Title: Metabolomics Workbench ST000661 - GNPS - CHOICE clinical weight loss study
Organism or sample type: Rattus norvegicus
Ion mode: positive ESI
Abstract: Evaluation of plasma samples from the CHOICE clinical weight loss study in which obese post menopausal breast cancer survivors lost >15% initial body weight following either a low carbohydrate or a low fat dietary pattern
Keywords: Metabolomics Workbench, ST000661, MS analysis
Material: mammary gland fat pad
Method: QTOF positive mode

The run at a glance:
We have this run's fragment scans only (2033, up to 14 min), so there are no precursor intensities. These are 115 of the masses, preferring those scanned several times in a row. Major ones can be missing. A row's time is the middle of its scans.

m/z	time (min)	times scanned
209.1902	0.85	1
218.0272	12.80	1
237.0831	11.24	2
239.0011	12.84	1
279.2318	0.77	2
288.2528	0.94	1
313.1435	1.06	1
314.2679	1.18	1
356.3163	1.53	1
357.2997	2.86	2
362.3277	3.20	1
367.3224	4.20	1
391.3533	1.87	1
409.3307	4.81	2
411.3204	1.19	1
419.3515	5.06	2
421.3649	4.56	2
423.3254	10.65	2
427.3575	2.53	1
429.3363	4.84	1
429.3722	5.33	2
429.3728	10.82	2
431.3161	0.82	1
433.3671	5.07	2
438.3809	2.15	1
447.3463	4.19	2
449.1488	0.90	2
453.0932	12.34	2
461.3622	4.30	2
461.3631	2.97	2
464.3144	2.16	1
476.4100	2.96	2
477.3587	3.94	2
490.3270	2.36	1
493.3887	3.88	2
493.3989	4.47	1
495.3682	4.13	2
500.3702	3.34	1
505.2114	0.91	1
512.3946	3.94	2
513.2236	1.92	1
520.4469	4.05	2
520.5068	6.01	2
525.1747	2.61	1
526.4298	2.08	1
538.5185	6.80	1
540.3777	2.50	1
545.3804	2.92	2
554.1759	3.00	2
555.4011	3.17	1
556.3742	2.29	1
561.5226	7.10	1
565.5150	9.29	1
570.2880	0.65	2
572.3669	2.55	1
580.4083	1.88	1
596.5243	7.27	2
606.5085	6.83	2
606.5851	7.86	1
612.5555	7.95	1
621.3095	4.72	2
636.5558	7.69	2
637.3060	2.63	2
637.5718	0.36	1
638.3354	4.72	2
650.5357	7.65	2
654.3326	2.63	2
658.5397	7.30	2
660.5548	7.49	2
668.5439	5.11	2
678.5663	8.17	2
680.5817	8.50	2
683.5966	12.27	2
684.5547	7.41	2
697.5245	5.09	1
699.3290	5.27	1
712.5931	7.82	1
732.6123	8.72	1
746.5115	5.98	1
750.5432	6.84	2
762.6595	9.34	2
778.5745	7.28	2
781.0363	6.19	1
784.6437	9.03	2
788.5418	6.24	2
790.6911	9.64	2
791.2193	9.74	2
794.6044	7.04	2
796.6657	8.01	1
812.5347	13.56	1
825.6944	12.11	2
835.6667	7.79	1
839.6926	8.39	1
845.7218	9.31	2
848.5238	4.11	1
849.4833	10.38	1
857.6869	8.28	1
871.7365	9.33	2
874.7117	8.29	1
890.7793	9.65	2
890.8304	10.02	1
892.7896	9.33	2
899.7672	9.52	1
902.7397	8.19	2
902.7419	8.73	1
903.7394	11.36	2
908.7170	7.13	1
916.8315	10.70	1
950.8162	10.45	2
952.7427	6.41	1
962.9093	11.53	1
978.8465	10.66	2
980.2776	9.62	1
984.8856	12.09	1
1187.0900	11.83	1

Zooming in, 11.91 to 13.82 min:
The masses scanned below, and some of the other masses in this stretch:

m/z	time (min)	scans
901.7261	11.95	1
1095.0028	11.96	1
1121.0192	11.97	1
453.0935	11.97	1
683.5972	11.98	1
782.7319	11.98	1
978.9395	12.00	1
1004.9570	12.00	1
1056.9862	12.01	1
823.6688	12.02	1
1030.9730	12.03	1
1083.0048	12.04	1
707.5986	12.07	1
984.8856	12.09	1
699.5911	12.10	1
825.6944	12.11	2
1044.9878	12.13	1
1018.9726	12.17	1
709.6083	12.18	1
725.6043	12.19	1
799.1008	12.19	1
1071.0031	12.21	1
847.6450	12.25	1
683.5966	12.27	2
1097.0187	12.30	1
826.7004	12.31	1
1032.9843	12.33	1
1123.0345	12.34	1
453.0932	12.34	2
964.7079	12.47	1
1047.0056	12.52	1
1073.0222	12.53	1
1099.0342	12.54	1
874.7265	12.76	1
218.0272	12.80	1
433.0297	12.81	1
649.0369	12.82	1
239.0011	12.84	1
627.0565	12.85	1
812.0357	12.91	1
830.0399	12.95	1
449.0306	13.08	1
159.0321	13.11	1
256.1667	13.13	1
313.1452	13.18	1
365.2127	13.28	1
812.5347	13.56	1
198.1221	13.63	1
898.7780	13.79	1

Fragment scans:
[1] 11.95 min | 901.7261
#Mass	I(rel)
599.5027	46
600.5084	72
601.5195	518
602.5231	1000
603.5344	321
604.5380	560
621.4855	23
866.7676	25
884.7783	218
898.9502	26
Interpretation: Best ion formula, uncertain: C57H98NaO6+.

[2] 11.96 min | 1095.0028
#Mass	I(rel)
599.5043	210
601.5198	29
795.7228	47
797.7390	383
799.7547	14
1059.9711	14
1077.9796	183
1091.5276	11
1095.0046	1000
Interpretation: Best ion formula, uncertain: C71H132NO6+.
Annotated peaks: 1095.0046 = precursor | 1077.9796 = C71H129O6+ (NH3 lost) | 797.7390 = C53H97O4+ | 795.7228 = C53H95O4+

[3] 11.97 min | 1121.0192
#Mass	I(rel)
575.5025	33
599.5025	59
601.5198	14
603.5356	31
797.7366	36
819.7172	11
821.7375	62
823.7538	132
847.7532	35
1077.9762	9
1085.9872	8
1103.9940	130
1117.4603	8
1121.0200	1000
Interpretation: C73H134NO6+; most likely C73H130O6 as [M+NH4]+. No structure assigned. (p = 0.88). Class: Glycerolipids.
Annotated peaks: 1121.0200 = precursor | 1103.9940 = C73H131O6+ (NH3 lost) | 1085.9872 = C73H129O5+ (H2O + NH3 lost) | 1077.9762 = C71H129O6+ (C2H5N lost) | 847.7532 = C57H99O4+ | 823.7538 = C55H99O4+ | 821.7375 = C55H97O4+ | 797.7366 = C53H97O4+

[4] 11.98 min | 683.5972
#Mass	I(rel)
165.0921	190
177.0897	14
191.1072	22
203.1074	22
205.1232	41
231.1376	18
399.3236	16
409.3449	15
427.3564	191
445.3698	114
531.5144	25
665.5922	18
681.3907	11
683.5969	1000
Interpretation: Best ion formula, uncertain: C45H79O4+. (p = 0.73).
Annotated peaks: 683.5969 = precursor | 665.5922 = C45H77O3+ (H2O lost) | 531.5144 = C36H67O2+ | 445.3698 = C29H49O3+ | 427.3564 = C29H47O2+ | 231.1376 = C15H19O2+ | 205.1232 = C13H17O2+ | 203.1074 = C13H15O2+ | 191.1072 = C12H15O2+ | 165.0921 = C10H13O2+

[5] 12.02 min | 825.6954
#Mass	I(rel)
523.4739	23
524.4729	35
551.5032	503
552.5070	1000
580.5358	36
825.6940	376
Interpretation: Best ion formula, uncertain: C51H94NaO6+. Another ion of the same compound would help confirm this.

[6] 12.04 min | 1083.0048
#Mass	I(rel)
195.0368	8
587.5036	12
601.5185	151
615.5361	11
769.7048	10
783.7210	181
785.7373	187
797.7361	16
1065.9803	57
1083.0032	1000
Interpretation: Best ion formula, uncertain: C70H132NO6+. (p = 0.58).
Annotated peaks: 1083.0032 = precursor | 1065.9803 = C70H129O6+ (NH3 lost) | 797.7361 = C53H97O4+ | 785.7373 = C52H97O4+ | 783.7210 = C52H95O4+ | 769.7048 = C51H93O4+ | 615.5361 = C40H71O4+ | 601.5185 = C39H69O4+

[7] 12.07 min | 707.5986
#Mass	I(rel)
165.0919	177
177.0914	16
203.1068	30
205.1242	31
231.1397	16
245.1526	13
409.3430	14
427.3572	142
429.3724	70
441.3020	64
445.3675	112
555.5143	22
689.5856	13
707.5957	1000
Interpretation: Best ion formula, uncertain: C47H79O4+. (p = 0.49).
Annotated peaks: 707.5957 = precursor | 689.5856 = C47H77O3+ (H2O lost) | 555.5143 = C38H67O2+ | 445.3675 = C29H49O3+ | 441.3020 = C28H41O4+ | 429.3724 = C29H49O2+ | 427.3572 = C29H47O2+ | 231.1397 = C15H19O2+ | 203.1068 = C13H15O2+ | 177.0914 = C11H13O2+ | 165.0919 = C10H13O2+

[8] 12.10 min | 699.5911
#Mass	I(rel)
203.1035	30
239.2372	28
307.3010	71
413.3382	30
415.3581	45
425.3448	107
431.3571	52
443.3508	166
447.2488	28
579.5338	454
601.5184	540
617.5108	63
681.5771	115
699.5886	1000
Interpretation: Best ion formula, uncertain: C45H79O5+. This scan alone may not settle the call. (p = 0.79).
Annotated peaks: 699.5886 = precursor | 601.5184 = C39H69O4+ (C6H10O lost) | 579.5338 = C37H71O4+ | 443.3508 = C29H47O3+ | 425.3448 = C29H45O2+ | 415.3581 = C28H47O2+ | 307.3010 = C21H39O+ | 239.2372 = C16H31O+

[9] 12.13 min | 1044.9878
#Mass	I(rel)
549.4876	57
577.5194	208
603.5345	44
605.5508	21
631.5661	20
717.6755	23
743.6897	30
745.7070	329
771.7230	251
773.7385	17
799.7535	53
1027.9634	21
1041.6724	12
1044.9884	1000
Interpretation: Best ion formula, uncertain: C67H130NO6+.
Annotated peaks: 1044.9884 = precursor | 1027.9634 = C67H127O6+ (NH3 lost) | 799.7535 = C53H99O4+ | 773.7385 = C51H97O4+ | 771.7230 = C51H95O4+ | 745.7070 = C49H93O4+ | 743.6897 = C49H91O4+ | 717.6755 = C47H89O4+ | 631.5661 = C41H75O4+ | 605.5508 = C39H73O4+ | 603.5345 = C39H71O4+ | 577.5194 = C37H69O4+

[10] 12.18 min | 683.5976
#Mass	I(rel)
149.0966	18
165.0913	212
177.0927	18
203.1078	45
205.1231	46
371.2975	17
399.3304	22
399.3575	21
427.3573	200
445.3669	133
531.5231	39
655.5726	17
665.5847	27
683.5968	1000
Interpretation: Best ion formula, uncertain: C45H79O4+. (p = 0.73).
Annotated peaks: 683.5968 = precursor | 665.5847 = C45H77O3+ (H2O lost) | 445.3669 = C29H49O3+ | 427.3573 = C29H47O2+ | 371.2975 = C25H39O2+ | 205.1231 = C13H17O2+ | 203.1078 = C13H15O2+ | 165.0913 = C10H13O2+ | 149.0966 = C10H13O+

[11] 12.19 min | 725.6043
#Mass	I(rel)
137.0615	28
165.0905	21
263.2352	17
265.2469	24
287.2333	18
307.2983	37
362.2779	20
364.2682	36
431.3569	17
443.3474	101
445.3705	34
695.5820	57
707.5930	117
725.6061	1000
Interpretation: No confident formula. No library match.

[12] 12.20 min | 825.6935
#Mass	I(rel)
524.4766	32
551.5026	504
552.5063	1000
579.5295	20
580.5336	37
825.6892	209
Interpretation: Best ion formula, uncertain: C53H93O6+. Another ion of the same compound would help confirm this.

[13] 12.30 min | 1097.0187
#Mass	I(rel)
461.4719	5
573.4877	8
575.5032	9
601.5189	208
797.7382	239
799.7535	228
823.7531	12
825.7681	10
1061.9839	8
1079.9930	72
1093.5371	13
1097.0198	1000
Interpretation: C71H134NO6+; most likely C71H130O6 as [M+NH4]+. No structure assigned. (p = 0.98). Class: Glycerolipids.
Annotated peaks: 1097.0198 = precursor | 1079.9930 = C71H131O6+ (NH3 lost) | 825.7681 = C55H101O4+ | 823.7531 = C55H99O4+ | 799.7535 = C53H99O4+ | 797.7382 = C53H97O4+

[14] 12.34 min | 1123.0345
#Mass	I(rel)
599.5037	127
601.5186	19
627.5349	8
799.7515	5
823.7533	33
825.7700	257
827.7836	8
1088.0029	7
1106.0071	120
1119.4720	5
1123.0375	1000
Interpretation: Best ion formula, uncertain: C73H136NO6+.
Annotated peaks: 1123.0375 = precursor | 1106.0071 = C73H133O6+ (NH3 lost) | 825.7700 = C55H101O4+ | 823.7533 = C55H99O4+

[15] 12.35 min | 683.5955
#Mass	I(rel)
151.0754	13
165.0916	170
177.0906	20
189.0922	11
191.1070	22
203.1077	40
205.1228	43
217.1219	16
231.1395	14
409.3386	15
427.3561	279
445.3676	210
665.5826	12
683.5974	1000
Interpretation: Best ion formula, uncertain: C45H79O4+. (p = 0.73).
Annotated peaks: 683.5974 = precursor | 445.3676 = C29H49O3+ | 427.3561 = C29H47O2+ | 231.1395 = C15H19O2+ | 217.1219 = C14H17O2+ | 205.1228 = C13H17O2+ | 203.1077 = C13H15O2+ | 191.1070 = C12H15O2+ | 177.0906 = C11H13O2+ | 165.0916 = C10H13O2+ | 151.0754 = C9H11O2+

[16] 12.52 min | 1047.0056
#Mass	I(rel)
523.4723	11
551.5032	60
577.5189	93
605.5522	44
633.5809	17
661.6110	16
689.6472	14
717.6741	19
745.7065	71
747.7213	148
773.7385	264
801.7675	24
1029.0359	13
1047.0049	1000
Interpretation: C67H132NO6+; most likely C67H128O6 as [M+NH4]+. No structure assigned. (p = 0.80).
Annotated peaks: 1047.0049 = precursor | 801.7675 = C53H101O4+ | 773.7385 = C51H97O4+ | 747.7213 = C49H95O4+ | 745.7065 = C49H93O4+ | 717.6741 = C47H89O4+ | 689.6472 = C45H85O4+ | 661.6110 = C43H81O4+ | 633.5809 = C41H77O4+ | 605.5522 = C39H73O4+ | 577.5189 = C37H69O4+

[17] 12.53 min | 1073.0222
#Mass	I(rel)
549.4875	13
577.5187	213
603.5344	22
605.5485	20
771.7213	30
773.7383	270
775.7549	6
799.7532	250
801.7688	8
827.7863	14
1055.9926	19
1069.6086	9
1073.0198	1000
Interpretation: Best ion formula, uncertain: C69H134NO6+.
Annotated peaks: 1073.0198 = precursor | 1055.9926 = C69H131O6+ (NH3 lost) | 827.7863 = C55H103O4+ | 799.7532 = C53H99O4+ | 773.7383 = C51H97O4+ | 771.7213 = C51H95O4+ | 605.5485 = C39H73O4+ | 603.5344 = C39H71O4+

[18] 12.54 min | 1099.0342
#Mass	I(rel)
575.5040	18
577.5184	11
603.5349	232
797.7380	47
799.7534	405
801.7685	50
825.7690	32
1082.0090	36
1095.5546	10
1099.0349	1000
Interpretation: C71H136NO6+; most likely C71H132O6 as [M+NH4]+. No structure assigned. (p = 0.99). Class: Glycerolipids.
Annotated peaks: 1099.0349 = precursor | 1082.0090 = C71H133O6+ (NH3 lost) | 825.7690 = C55H101O4+ | 801.7685 = C53H101O4+ | 799.7534 = C53H99O4+ | 797.7380 = C53H97O4+

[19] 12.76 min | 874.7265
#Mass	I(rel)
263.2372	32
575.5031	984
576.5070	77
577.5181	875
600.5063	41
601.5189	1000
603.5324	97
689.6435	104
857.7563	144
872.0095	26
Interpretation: No confident formula. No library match. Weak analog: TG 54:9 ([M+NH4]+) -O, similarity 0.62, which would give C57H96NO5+.

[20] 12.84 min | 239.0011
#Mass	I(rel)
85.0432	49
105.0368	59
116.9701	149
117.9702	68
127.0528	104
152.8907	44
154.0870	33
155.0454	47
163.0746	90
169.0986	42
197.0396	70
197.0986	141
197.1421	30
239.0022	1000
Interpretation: No confident formula. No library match.

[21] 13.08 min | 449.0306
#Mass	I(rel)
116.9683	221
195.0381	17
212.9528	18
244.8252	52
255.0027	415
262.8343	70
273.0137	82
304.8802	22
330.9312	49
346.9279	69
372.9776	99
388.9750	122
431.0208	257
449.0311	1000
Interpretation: Likely inorganic or metal-containing ion. (p = 0.80)

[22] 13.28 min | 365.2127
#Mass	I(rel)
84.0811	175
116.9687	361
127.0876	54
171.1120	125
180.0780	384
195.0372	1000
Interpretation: Fragments with one fitting formula: 127.0876 C6H11N2O+, 84.0811 C5H10N+. Commonly read as 84.0811 (lysine or pipecolate immonium), though other structures fit. No confident formula. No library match.

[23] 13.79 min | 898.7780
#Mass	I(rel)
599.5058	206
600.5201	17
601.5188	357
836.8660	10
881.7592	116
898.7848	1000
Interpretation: Best ion formula, uncertain: C57H104NO6+. This scan alone may not settle the call. (p = 0.71).
Annotated peaks: 898.7848 = precursor | 881.7592 = C57H101O6+ (NH3 lost) | 601.5188 = C39H69O4+ | 600.5201 = C35H70NO6+ | 599.5058 = C39H67O4+

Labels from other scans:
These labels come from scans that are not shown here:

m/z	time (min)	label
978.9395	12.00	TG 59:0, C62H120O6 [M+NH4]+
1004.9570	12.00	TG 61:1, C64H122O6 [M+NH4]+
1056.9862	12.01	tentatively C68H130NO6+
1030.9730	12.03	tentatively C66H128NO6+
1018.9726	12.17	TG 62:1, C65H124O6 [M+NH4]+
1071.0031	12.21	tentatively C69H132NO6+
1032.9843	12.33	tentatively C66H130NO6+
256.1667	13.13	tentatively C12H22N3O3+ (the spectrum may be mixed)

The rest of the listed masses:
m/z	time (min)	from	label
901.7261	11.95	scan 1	tentatively C57H98NaO6+
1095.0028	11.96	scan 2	tentatively C71H132NO6+
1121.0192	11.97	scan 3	probably C73H130O6 [M+NH4]+
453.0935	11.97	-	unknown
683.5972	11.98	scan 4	tentatively C45H79O4+
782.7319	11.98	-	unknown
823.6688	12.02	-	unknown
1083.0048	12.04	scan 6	tentatively C70H132NO6+
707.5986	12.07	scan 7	tentatively C47H79O4+
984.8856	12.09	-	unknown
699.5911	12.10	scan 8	tentatively C45H79O5+
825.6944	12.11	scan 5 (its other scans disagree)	tentatively C51H94NaO6+
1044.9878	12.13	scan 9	tentatively C67H130NO6+
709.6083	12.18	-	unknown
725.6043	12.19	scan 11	unknown
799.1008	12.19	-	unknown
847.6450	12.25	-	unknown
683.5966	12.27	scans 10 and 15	tentatively C45H79O4+
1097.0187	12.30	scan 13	probably C71H130O6 [M+NH4]+
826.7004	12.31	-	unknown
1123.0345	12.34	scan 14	tentatively C73H136NO6+
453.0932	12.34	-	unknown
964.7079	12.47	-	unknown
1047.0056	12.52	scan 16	probably C67H128O6 [M+NH4]+
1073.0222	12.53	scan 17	tentatively C69H134NO6+
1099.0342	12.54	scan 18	probably C71H132O6 [M+NH4]+
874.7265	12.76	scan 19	unknown
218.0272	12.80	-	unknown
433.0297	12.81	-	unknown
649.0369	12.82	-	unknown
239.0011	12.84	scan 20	unknown
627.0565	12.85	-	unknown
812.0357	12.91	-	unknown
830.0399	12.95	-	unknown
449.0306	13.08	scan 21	probably an inorganic or metal-containing ion
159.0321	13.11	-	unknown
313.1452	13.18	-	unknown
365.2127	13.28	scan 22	unknown
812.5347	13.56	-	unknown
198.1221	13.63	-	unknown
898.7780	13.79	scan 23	tentatively C57H104NO6+